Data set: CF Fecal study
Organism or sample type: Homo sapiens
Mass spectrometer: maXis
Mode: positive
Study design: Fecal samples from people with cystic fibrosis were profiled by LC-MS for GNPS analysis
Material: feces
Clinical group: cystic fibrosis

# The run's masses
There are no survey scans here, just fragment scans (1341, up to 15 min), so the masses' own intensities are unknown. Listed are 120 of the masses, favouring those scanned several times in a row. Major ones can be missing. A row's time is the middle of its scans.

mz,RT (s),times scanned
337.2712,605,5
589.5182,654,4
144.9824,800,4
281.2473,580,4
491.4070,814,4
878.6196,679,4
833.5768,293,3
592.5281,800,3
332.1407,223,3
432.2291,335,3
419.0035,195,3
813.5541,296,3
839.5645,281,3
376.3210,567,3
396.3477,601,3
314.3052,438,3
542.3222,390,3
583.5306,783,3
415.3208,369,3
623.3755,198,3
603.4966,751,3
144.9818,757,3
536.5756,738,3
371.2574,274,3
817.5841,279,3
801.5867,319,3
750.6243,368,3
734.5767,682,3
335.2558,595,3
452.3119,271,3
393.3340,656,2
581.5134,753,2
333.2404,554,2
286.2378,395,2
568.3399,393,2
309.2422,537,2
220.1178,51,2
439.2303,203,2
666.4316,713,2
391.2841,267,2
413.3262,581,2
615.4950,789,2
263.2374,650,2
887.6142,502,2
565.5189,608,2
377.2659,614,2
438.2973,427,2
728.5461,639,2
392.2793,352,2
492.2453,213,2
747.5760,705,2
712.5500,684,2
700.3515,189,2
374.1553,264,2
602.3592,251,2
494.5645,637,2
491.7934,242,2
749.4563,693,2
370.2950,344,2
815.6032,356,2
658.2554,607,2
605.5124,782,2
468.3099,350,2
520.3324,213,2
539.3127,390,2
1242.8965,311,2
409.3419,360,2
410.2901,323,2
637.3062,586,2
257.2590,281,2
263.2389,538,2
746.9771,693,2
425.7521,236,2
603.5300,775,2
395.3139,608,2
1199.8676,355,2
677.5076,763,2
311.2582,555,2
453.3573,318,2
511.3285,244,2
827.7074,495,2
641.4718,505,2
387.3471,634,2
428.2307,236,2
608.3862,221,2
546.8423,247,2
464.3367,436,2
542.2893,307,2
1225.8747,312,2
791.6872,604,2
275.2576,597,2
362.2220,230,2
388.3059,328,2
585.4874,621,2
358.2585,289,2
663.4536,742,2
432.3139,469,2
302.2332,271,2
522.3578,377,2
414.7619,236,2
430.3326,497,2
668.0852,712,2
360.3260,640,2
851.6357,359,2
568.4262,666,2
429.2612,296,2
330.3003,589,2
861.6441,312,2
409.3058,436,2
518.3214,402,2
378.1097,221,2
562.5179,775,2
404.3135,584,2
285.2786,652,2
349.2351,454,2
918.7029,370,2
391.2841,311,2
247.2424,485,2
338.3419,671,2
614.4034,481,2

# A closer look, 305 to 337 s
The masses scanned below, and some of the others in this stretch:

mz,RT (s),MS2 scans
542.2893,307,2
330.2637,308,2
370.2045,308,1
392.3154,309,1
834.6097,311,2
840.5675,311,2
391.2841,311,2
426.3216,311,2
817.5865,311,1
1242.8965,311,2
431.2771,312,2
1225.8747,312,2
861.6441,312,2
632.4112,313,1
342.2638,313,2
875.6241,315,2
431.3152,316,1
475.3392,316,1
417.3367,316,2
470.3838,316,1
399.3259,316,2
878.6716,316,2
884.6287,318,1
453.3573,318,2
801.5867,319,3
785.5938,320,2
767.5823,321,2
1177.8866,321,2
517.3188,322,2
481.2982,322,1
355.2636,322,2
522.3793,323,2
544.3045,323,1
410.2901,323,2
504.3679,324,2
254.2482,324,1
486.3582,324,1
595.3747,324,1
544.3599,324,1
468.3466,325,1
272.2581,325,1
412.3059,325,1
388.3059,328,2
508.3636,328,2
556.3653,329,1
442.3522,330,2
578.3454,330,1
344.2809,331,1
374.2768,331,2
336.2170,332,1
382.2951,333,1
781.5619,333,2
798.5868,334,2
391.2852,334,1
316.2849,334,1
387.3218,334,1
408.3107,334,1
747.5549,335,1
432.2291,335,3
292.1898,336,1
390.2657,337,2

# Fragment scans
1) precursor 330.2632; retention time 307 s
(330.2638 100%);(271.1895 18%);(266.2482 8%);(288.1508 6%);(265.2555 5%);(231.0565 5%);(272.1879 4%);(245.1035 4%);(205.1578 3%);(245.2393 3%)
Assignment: Best ion formula, uncertain: C18H36NO4+.

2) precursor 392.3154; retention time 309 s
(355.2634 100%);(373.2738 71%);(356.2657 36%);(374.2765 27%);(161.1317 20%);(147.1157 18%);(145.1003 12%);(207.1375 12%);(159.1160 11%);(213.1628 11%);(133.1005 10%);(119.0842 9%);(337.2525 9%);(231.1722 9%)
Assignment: Small ions: 161.1317 C12H17+, 159.1160 C12H15+, 147.1157 C11H15+, 145.1003 C11H13+, 133.1005 C10H13+. No formula scored well. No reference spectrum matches.

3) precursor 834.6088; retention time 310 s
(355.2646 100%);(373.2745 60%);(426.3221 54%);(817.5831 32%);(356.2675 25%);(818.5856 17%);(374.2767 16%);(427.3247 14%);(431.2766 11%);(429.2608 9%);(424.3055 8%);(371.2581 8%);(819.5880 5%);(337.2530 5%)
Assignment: Best ion formula, uncertain: C48H84NO10+. Confidence 0.88.
Annotated peaks:
- 337.2530 C24H33O+
- 355.2646 C24H35O2+
- 371.2581 C24H35O3+
- 373.2745 C24H37O3+
- 424.3055 C24H42NO5+
- 426.3221 C24H44NO5+
- 429.2608 C26H37O5+
- 431.2766 C26H39O5+
- 817.5831 C48H81O10+ loss of NH3
- 818.5856 C48H82O10+•

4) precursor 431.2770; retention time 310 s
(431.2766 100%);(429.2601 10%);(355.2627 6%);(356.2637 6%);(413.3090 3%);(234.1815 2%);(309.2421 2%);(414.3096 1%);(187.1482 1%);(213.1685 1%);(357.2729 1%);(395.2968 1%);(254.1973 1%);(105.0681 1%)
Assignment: Composition C24H40NaO5+; not identified further.

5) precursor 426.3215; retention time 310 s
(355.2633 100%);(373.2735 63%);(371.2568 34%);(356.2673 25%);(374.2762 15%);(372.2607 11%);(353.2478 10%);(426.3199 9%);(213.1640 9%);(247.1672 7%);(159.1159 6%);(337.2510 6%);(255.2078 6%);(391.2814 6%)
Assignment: [M+NH4]+ of C24H40O5: cholic acid, CC(CCC(=O)O)C1CCC2C3C(O)CC4CC(O)CCC4(C)C3CC(O)C12C, or an isomer much like it. Confidence 0.96.
Candidates for C24H40O5 [M+NH4]+, with the chance of each:
- cholic acid, CC(CCC(=O)O)C1CCC2C3C(O)CC4CC(O)CCC4(C)C3CC(O)C12C, p=0.44
- Muricholic acid, CC(CCC(=O)O)C1CCC2C3C(O)C(O)C4CC(O)CCC4(C)C3CCC12C, p=0.10
- CC(CCC(=O)O)C1C(O)CC2C3C(O)CC4CCCCC4(C)C3CC(O)C21C, p=0.07
- CC(CCC(=O)O)C1CC(O)C2C3CCC4CC(O)CCC4(C)C3C(O)CC12C, p=0.05
- 1,3,12-Trihydroxycholan-24-oic acid, CC(CCC(=O)O)C1CCC2C3CCC4CC(O)CC(O)C4(C)C3CC(O)C12C, p=0.04
- something else, p=0.30
Annotated peaks:
- 159.1159 C12H15+
- 213.1640 C16H21+
- 337.2510 C24H33O+
- 355.2633 C24H35O2+
- 373.2735 C24H37O3+ loss of 2 H2O + NH3
- 391.2814 C24H39O4+ loss of H2O + NH3
- 426.3199 precursor

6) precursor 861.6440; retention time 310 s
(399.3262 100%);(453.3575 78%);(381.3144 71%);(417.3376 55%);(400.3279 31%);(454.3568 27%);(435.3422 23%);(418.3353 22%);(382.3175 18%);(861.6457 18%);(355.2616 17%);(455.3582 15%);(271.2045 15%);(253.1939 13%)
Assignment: No formula scored well. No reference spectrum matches.

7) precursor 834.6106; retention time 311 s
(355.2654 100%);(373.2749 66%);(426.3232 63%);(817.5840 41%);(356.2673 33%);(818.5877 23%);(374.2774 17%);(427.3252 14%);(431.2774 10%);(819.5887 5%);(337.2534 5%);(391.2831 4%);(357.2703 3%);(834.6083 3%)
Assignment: Elutes with scan 5, and together they fit one molecule, C24H40O5, as [M+NH4]+ there and [2M+NH4]+ here. That would make the ion C48H84NO10+.
Annotated peaks:
- 337.2534 C24H33O+
- 373.2749 C24H37O3+
- 426.3232 C24H44NO5+
- 431.2774 C26H39O5+
- 817.5840 C48H81O10+ loss of NH3
- 818.5877 C48H82O10+•
- 834.6083 precursor

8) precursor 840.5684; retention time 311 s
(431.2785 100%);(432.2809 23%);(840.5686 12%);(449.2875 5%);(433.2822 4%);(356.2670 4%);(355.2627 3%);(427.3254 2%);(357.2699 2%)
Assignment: Best ion formula, uncertain: C48H80NaO10+. What was isolated is the M+1 isotope of that ion. Confidence 0.66.

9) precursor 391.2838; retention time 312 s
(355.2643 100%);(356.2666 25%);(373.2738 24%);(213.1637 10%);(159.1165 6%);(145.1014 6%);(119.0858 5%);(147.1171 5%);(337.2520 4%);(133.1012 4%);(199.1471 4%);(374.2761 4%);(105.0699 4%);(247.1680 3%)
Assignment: Comes out with scan 5, and together they fit one molecule, C24H40O5, as [M+NH4]+ there and [M+H-H2O]+ here. That would make the ion C24H39O4+.
Annotated peaks:
- 119.0858 C9H11+
- 133.1012 C10H13+
- 145.1014 C11H13+
- 147.1171 C11H15+
- 159.1165 C12H15+
- 199.1471 C15H19+
- 213.1637 C16H21+
- 337.2520 C24H33O+ loss of 3 H2O
- 355.2643 C24H35O2+ loss of 2 H2O
- 373.2738 C24H37O3+ loss of H2O

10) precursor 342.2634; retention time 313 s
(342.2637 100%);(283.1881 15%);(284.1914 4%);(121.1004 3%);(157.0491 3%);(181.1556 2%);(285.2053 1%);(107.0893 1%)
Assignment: Best ion formula, uncertain: C19H36NO4+. This scan alone may not settle the call.

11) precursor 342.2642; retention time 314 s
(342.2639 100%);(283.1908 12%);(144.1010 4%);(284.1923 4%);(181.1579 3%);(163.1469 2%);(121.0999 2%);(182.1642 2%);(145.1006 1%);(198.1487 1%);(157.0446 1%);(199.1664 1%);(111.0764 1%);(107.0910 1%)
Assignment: Composition C19H36NO4+; not identified further. Confidence 1.00. Class: Fatty Acyls.
Annotated peaks:
- 144.1010 C7H14NO2+
- 145.1006 C11H13+
- 163.1469 C12H19+
- 181.1579 C12H21O+
- 198.1487 C11H20NO2+
- 283.1908 C16H27O4+ loss of C3H9N
- 342.2639 precursor

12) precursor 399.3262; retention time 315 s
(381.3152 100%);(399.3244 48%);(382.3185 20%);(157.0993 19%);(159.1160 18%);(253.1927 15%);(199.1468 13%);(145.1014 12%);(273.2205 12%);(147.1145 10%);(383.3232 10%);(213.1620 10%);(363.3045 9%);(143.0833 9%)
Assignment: Composition C27H43O2+; not identified further. Confidence 0.99.
Annotated peaks:
- 145.1014 C11H13+
- 159.1160 C12H15+
- 199.1468 C15H19+
- 273.2205 C19H29O+
- 363.3045 C27H39+ loss of 2 H2O
- 381.3152 C27H41O+ loss of H2O
- 399.3244 precursor

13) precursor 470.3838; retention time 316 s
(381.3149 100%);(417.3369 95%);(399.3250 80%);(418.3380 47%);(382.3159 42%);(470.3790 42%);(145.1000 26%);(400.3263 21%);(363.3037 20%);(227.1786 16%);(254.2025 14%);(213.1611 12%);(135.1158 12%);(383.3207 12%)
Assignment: Likely formula C27H48O5 ([M+NH4]+, ion C27H52NO5+). Confidence 0.94.
Candidates for C27H48O5 [M+NH4]+, with the chance of each:
- 5beta-Bufol, CC(CCCC(C)(O)CO)C1CCC2C3C(O)CC4CC(O)CCC4(C)C3CC(O)C12C, p=0.14
- 5b-Cholestane-3a,7a,12a,24,25-pentol, CC(CCC(O)C(C)(C)O)C1CCC2C3C(O)CC4CC(O)CCC4(C)C3CC(O)C12C, p=0.08
- 5b-Cholestane-3a,7a,12a,23R,25-pentol, CC(CC(O)CC(C)(C)O)C1CCC2C3C(O)CC4CC(O)CCC4(C)C3CC(O)C12C, p=0.05
- 5beta-cholestane-3alpha,7alpha,12alpha,24,26-pentol, CC(CO)C(O)CCC(C)C1CCC2C3C(O)CC4CC(O)CCC4(C)C3CC(O)C12C, p=0.04
- something else, p=0.69
Annotated peaks:
- 135.1158 C10H15+
- 145.1000 C11H13+
- 227.1786 C17H23+
- 254.2025 C19H26+•
- 381.3149 C27H41O+
- 399.3250 C27H43O2+
- 417.3369 C27H45O3+ loss of 2 H2O + NH3
- 470.3790 precursor

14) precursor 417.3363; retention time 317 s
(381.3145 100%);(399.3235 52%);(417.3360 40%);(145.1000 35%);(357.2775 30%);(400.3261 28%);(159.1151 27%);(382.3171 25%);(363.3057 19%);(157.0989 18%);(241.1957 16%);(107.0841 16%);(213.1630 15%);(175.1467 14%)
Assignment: Comes out with scan 13, and together they fit one molecule, C27H48O5, as [M+NH4]+ there and [M+H-2H2O]+ here. So this ion is probably C27H45O3+.
Annotated peaks:
- 145.1000 C11H13+
- 213.1630 C16H21+
- 241.1957 C18H25+
- 357.2775 C24H37O2+ loss of C3H8O
- 363.3057 C27H39+ loss of 3 H2O
- 381.3145 C27H41O+ loss of 2 H2O
- 399.3235 C27H43O2+ loss of H2O
- 417.3360 precursor

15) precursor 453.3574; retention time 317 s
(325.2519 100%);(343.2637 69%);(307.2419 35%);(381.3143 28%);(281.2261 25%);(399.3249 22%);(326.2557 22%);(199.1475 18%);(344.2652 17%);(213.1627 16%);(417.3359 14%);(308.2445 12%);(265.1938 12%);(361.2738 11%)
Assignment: Elutes with scan 13, and together they fit one molecule, C27H48O5, as [M+NH4]+ there and [M+H]+ here. So this ion is probably C27H49O5+.

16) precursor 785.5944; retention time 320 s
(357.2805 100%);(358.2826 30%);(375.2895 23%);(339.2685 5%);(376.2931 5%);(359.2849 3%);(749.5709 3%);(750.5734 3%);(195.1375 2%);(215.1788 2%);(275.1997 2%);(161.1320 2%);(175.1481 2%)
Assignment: Composition C48H81O8+; not identified further.

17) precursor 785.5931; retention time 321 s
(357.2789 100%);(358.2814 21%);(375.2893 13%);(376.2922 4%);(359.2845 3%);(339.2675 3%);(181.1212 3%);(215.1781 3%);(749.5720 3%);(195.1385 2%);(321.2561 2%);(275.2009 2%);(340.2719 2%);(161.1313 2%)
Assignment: Composition C48H81O8+; not identified further. Confidence 1.00. Class: Steroids and steroid derivatives.
Annotated peaks:
- 357.2789 C24H37O2+
- 375.2893 C24H39O3+

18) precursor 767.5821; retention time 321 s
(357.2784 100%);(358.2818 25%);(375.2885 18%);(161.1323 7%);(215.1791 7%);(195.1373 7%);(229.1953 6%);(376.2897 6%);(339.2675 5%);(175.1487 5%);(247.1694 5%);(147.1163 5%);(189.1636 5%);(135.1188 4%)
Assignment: Composition C48H79O7+; not identified further. Confidence 1.00.
Annotated peaks:
- 147.1163 C11H15+
- 161.1323 C12H17+
- 175.1487 C13H19+
- 189.1636 C14H21+
- 195.1373 C12H19O2+
- 215.1791 C16H23+
- 229.1953 C17H25+
- 247.1694 C16H23O2+
- 339.2675 C24H35O+
- 357.2784 C24H37O2+
- 375.2885 C24H39O3+

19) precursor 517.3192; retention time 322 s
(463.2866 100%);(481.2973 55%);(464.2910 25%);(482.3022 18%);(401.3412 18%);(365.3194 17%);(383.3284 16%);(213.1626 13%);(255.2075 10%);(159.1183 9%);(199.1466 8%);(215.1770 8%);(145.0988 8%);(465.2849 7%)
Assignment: Mass differences fit 2 H2O to 481.2973, 3 H2O to 463.2866. No formula scored well. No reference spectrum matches.

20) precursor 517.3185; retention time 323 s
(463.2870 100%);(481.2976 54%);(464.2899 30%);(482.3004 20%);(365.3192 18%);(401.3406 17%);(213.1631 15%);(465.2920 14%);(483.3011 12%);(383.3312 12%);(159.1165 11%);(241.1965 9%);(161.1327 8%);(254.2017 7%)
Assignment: Mass differences fit 2 H2O to 481.2976, 3 H2O to 463.2870. Small ions: 161.1327 C12H17+, 159.1165 C12H15+. No formula scored well. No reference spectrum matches.

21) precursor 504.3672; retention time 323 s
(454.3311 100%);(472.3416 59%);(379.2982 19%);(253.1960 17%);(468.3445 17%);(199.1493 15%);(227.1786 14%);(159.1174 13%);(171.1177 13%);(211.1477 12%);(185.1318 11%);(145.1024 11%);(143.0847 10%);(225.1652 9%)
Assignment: Best ion formula, uncertain: C30H50NO5+. Confidence 0.72.
Annotated peaks:
- 143.0847 C11H11+
- 159.1174 C12H15+
- 185.1318 C14H17+
- 211.1477 C16H19+
- 227.1786 C17H23+
- 253.1960 C19H25+
- 379.2982 C27H39O+
- 454.3311 C29H44NO3+
- 468.3445 C30H46NO3+ loss of 2 H2O
- 472.3416 C29H46NO4+ loss of CH4O

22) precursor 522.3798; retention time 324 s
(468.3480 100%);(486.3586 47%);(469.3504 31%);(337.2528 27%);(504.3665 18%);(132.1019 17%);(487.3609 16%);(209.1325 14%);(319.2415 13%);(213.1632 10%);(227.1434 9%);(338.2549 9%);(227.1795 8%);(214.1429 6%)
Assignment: [M+H]+ of C30H51NO6; probably Leucocholic acid, CC(C)CC(NC(=O)CCC(C)C1CCC2C3C(O)CC4CC(O)CCC4(C)C3CC(O)C12C)C(=O)O or a near isomer. Confidence 0.88.
Candidates for C30H51NO6 [M+H]+, with the chance of each:
- Leucocholic acid, CC(C)CC(NC(=O)CCC(C)C1CCC2C3C(O)CC4CC(O)CCC4(C)C3CC(O)C12C)C(=O)O, p=0.32
- Ile-CA, CCC(C)C(NC(=O)CCC(C)C1CCC2C3C(O)CC4CC(O)CCC4(C)C3CC(O)C12C)C(=O)O, p=0.09
- CC(CCC(=O)NCCCCCC(=O)O)C1CCC2C3C(O)CC4CC(O)CCC4(C)C3CC(O)C12C, p=0.07
- something else, p=0.52
Annotated peaks:
- 132.1019 C6H14NO2+
- 209.1325 C16H17+
- 213.1632 C16H21+
- 214.1429 C11H20NO3+
- 227.1434 C16H19O+
- 227.1795 C17H23+
- 468.3480 C30H46NO3+ loss of 3 H2O
- 486.3586 C30H48NO4+ loss of 2 H2O
- 504.3665 C30H50NO5+ loss of H2O

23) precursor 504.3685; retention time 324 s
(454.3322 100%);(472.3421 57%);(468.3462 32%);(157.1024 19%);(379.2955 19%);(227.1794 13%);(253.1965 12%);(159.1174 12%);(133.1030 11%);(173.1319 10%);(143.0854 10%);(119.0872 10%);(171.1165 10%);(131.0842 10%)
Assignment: Comes out with scan 22, and together they fit one molecule, C30H51NO6, as [M+H]+ there and [M+H-H2O]+ here. That would make the ion C30H50NO5+.
Annotated peaks:
- 143.0854 C11H11+
- 159.1174 C12H15+
- 171.1165 C13H15+
- 173.1319 C13H17+
- 227.1794 C17H23+
- 454.3322 C29H44NO3+
- 468.3462 C30H46NO3+ loss of 2 H2O
- 472.3421 C29H46NO4+ loss of CH4O

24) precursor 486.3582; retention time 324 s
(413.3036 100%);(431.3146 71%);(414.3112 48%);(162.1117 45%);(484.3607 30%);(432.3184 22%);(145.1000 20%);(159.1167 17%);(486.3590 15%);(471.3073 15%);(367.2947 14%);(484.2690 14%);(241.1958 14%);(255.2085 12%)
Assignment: Best ion formula, uncertain: C30H48NO4+. Confidence 0.54.
Annotated peaks:
- 145.1000 C11H13+
- 159.1167 C12H15+
- 162.1117 C7H16NO3+
- 241.1958 C18H25+
- 413.3036 C27H41O3+ loss of C3H7NO
- 414.3112 C27H42O3+•
- 431.3146 C27H43O4+ loss of C3H5N
- 486.3590 precursor

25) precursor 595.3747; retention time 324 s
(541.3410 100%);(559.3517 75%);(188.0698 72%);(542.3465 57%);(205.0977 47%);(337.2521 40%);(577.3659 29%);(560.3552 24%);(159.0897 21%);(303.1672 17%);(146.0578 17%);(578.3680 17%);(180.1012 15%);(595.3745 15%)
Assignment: Tentative: Trp-CA (C35H50N2O6, [M+H]+), CC(CCC(=O)NC(Cc1c[nH]c2ccccc12)C(=O)O)C1CCC2C3C(O)CC4CC(O)CCC4(C)C3CC(O)C12C, or a close isomer.
Annotated peaks:
- 188.0698 C11H10NO2+
- 205.0977 C11H13N2O2+
- 337.2521 C24H33O+
- 541.3410 C35H45N2O3+ loss of 3 H2O
- 542.3465 C32H48NO6+ loss of C3H3N
- 559.3517 C35H47N2O4+ loss of 2 H2O
- 595.3745 precursor

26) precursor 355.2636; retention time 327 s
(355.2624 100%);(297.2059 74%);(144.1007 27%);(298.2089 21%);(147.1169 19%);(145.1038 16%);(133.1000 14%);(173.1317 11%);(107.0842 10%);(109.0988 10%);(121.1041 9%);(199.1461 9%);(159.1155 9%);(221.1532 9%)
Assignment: Best ion formula, uncertain: C24H35O2+.

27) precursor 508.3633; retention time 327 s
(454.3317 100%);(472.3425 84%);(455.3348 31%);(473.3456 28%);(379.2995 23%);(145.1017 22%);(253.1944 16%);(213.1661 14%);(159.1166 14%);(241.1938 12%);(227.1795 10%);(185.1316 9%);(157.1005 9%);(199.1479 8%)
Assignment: Level 3: related to the [M+H]+ ion of trihydroxycholestanoic acid, CC(CCCC(C)C1CCC2C3C(O)CC4CC(O)CCC4(C)C3CC(O)C12C)C(=O)O, with +C2H3NO (+57.0215 Da). Likely C29H49NO6, observed as [M+H]+. The formula is firmer than the structure.
Annotated peaks:
- 145.1017 C11H13+
- 157.1005 C12H13+
- 159.1166 C12H15+
- 185.1316 C14H17+
- 199.1479 C15H19+
- 241.1938 C18H25+
- 253.1944 C19H25+
- 379.2995 C27H39O+
- 454.3317 C29H44NO3+ loss of 3 H2O
- 472.3425 C29H46NO4+ loss of 2 H2O

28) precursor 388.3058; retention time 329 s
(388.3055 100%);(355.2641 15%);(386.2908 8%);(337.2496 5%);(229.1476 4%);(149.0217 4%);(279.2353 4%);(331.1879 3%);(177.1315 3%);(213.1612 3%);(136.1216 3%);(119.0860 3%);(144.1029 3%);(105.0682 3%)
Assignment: Small ions: 119.0860 C9H11+. No formula scored well. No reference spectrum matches.

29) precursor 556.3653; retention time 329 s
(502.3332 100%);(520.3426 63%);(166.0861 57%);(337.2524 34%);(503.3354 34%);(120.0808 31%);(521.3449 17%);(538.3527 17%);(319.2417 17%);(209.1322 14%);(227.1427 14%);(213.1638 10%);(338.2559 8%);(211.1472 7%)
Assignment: [M+H]+ of C33H49NO6. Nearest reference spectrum Phe-CA, CC(CCC(=O)NC(Cc1ccccc1)C(=O)O)C1CCC2C3C(O)CC4CC(O)CCC4(C)C3CC(O)C12C; the fit is partial, so an isomer is as likely.
Annotated peaks:
- 120.0808 C8H10N+
- 166.0861 C9H12NO2+
- 209.1322 C16H17+
- 211.1472 C16H19+
- 213.1638 C16H21+
- 227.1427 C16H19O+
- 319.2417 C24H31+
- 337.2524 C24H33O+
- 502.3332 C33H44NO3+ loss of 3 H2O
- 520.3426 C33H46NO4+ loss of 2 H2O

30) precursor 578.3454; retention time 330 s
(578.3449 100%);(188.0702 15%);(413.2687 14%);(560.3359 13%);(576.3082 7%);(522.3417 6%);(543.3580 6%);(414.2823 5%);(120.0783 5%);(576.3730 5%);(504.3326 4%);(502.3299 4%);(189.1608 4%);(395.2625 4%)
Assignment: Appears at about the same time as scan 29, and together they fit one molecule, C33H49NO6, as [M+H]+ there and [M+Na]+ here. [M+Na]+ of C33H49NO6; probably Phe-CA, CC(CCC(=O)NC(Cc1ccccc1)C(=O)O)C1CCC2C3C(O)CC4CC(O)CCC4(C)C3CC(O)C12C or a near isomer. Confidence 0.73.
Candidates for C33H49NO6 [M+Na]+, with the chance of each:
- Phe-CA, CC(CCC(=O)NC(Cc1ccccc1)C(=O)O)C1CCC2C3C(O)CC4CC(O)CCC4(C)C3CC(O)C12C, p=0.30
- CCOC(=O)c1cccc(NC(=O)CCC(C)C2CCC3C4C(O)CC5CC(O)CCC5(C)C4CC(O)C23C)c1, p=0.04
- something else, p=0.66
Annotated peaks:
- 120.0783 C6H11NNa+
- 188.0702 C11H10NO2+
- 413.2687 C26H37O4+
- 504.3326 C29H46NO6+ loss of C4H3Na
- 560.3359 C33H47NNaO5+ loss of H2O
- 578.3449 precursor

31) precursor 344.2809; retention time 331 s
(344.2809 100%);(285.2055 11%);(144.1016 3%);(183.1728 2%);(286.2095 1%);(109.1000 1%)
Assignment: Composition C19H38NO4+; not identified further. Confidence 0.99. Class: Fatty Acyls.
Annotated peaks:
- 144.1016 C7H14NO2+
- 285.2055 C16H29O4+ loss of C3H9N
- 344.2809 precursor

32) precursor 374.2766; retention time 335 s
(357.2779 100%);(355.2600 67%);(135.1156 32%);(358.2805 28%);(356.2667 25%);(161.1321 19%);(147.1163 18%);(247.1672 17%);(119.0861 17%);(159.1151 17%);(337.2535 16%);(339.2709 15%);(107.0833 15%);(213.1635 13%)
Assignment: Mass differences fit H2O to 356.2667. Small ions: 161.1321 C12H17+, 147.1163 C11H15+, 119.0861 C9H11+. No formula scored well. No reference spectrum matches.

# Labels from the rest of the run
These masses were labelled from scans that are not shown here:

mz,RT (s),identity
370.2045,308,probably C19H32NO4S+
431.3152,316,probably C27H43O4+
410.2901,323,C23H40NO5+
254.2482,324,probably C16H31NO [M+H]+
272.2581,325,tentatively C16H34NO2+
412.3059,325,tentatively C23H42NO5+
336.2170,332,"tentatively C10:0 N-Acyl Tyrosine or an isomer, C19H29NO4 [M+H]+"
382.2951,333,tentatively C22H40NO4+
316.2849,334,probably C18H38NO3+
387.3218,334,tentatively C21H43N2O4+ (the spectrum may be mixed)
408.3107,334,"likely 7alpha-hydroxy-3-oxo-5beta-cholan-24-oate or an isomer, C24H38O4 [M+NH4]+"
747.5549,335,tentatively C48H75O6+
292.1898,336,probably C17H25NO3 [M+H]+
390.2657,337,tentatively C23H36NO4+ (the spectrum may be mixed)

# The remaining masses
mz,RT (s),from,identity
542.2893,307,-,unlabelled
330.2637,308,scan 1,tentatively C18H36NO4+
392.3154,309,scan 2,unlabelled
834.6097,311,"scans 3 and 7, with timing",probably [2M+NH4]+ of the molecule that gives 426.3216 (cholic acid or an isomer)
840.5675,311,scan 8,perhaps an isotope peak of C48H80NaO10+
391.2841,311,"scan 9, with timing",probably [M+H-H2O]+ of the molecule that gives 426.3216 (cholic acid or an isomer)
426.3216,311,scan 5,"cholic acid or an isomer, C24H40O5 [M+NH4]+"
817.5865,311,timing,probably [2M+H]+ of the molecule that gives 426.3216 (cholic acid or an isomer)
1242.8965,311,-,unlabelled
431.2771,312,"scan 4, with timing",probably [M+Na]+ of the molecule that gives 426.3216 (cholic acid or an isomer)
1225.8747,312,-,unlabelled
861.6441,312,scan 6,unlabelled
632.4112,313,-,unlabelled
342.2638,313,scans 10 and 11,tentatively C19H36NO4+
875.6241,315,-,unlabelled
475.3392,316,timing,probably [M+Na]+ of the molecule that gives 470.3838 (C27H48O5)
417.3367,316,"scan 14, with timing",probably [M+H-2H2O]+ of the molecule that gives 470.3838 (C27H48O5)
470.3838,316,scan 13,probably C27H48O5 [M+NH4]+
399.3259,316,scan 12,C27H43O2+
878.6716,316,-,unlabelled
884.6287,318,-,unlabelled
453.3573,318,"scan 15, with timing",probably [M+H]+ of the molecule that gives 470.3838 (C27H48O5)
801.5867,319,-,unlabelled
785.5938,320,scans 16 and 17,probably C48H81O8+
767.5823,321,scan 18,C48H79O7+
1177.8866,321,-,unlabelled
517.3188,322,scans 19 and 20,unlabelled
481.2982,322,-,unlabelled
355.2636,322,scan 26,tentatively C24H35O2+
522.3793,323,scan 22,"likely Leucocholic acid or an isomer, C30H51NO6 [M+H]+"
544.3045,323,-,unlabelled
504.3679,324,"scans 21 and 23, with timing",probably [M+H-H2O]+ of the molecule that gives 522.3793 (likely Leucocholic acid or an isomer)
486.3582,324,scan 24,tentatively C30H48NO4+
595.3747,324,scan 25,"tentatively Trp-CA or an isomer, C35H50N2O6 [M+H]+"
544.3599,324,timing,probably [M+Na]+ of the molecule that gives 522.3793 (likely Leucocholic acid or an isomer)
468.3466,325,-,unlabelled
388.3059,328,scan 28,unlabelled
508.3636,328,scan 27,probably C29H49NO6 [M+H]+
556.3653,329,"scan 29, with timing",probably [M+H]+ of the molecule that gives 578.3454 (likely Phe-CA or an isomer)
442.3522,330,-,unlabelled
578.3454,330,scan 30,"likely Phe-CA or an isomer, C33H49NO6 [M+Na]+"
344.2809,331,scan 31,C19H38NO4+
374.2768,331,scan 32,unlabelled
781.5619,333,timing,probably [2M+H]+ of the molecule that gives 408.3107 (likely 7alpha-hydroxy-3-oxo-5beta-cholan-24-oate or an isomer)
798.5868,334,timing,probably [2M+NH4]+ of the molecule that gives 408.3107 (likely 7alpha-hydroxy-3-oxo-5beta-cholan-24-oate or an isomer)
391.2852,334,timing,probably [M+H]+ of the molecule that gives 408.3107 (likely 7alpha-hydroxy-3-oxo-5beta-cholan-24-oate or an isomer)
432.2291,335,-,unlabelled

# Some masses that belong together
- At 311 s, 5 masses probably come from one molecule, cholic acid or an isomer (C24H40O5): 426.3216 [M+NH4]+, 431.2771 [M+Na]+, 391.2841 [M+H-H2O]+, 817.5865 [2M+H]+ and 834.6097 [2M+NH4]+.
- At 316 s, 4 masses probably come from one molecule, C27H48O5: 470.3838 [M+NH4]+, 453.3573 [M+H]+, 475.3392 [M+Na]+ and 417.3367 [M+H-2H2O]+.
- At 323 s, 3 masses probably come from one molecule, likely Leucocholic acid or an isomer (C30H51NO6): 522.3793 [M+H]+, 544.3599 [M+Na]+ and 504.3679 [M+H-H2O]+.
- At 330 s, 2 masses probably come from one molecule, likely Phe-CA or an isomer (C33H49NO6): 578.3454 [M+Na]+ and 556.3653 [M+H]+.
- At 334 s, 4 masses probably come from one molecule, likely 7alpha-hydroxy-3-oxo-5beta-cholan-24-oate or an isomer (C24H38O4): 408.3107 [M+NH4]+, 391.2852 [M+H]+, 781.5619 [2M+H]+ and 798.5868 [2M+NH4]+.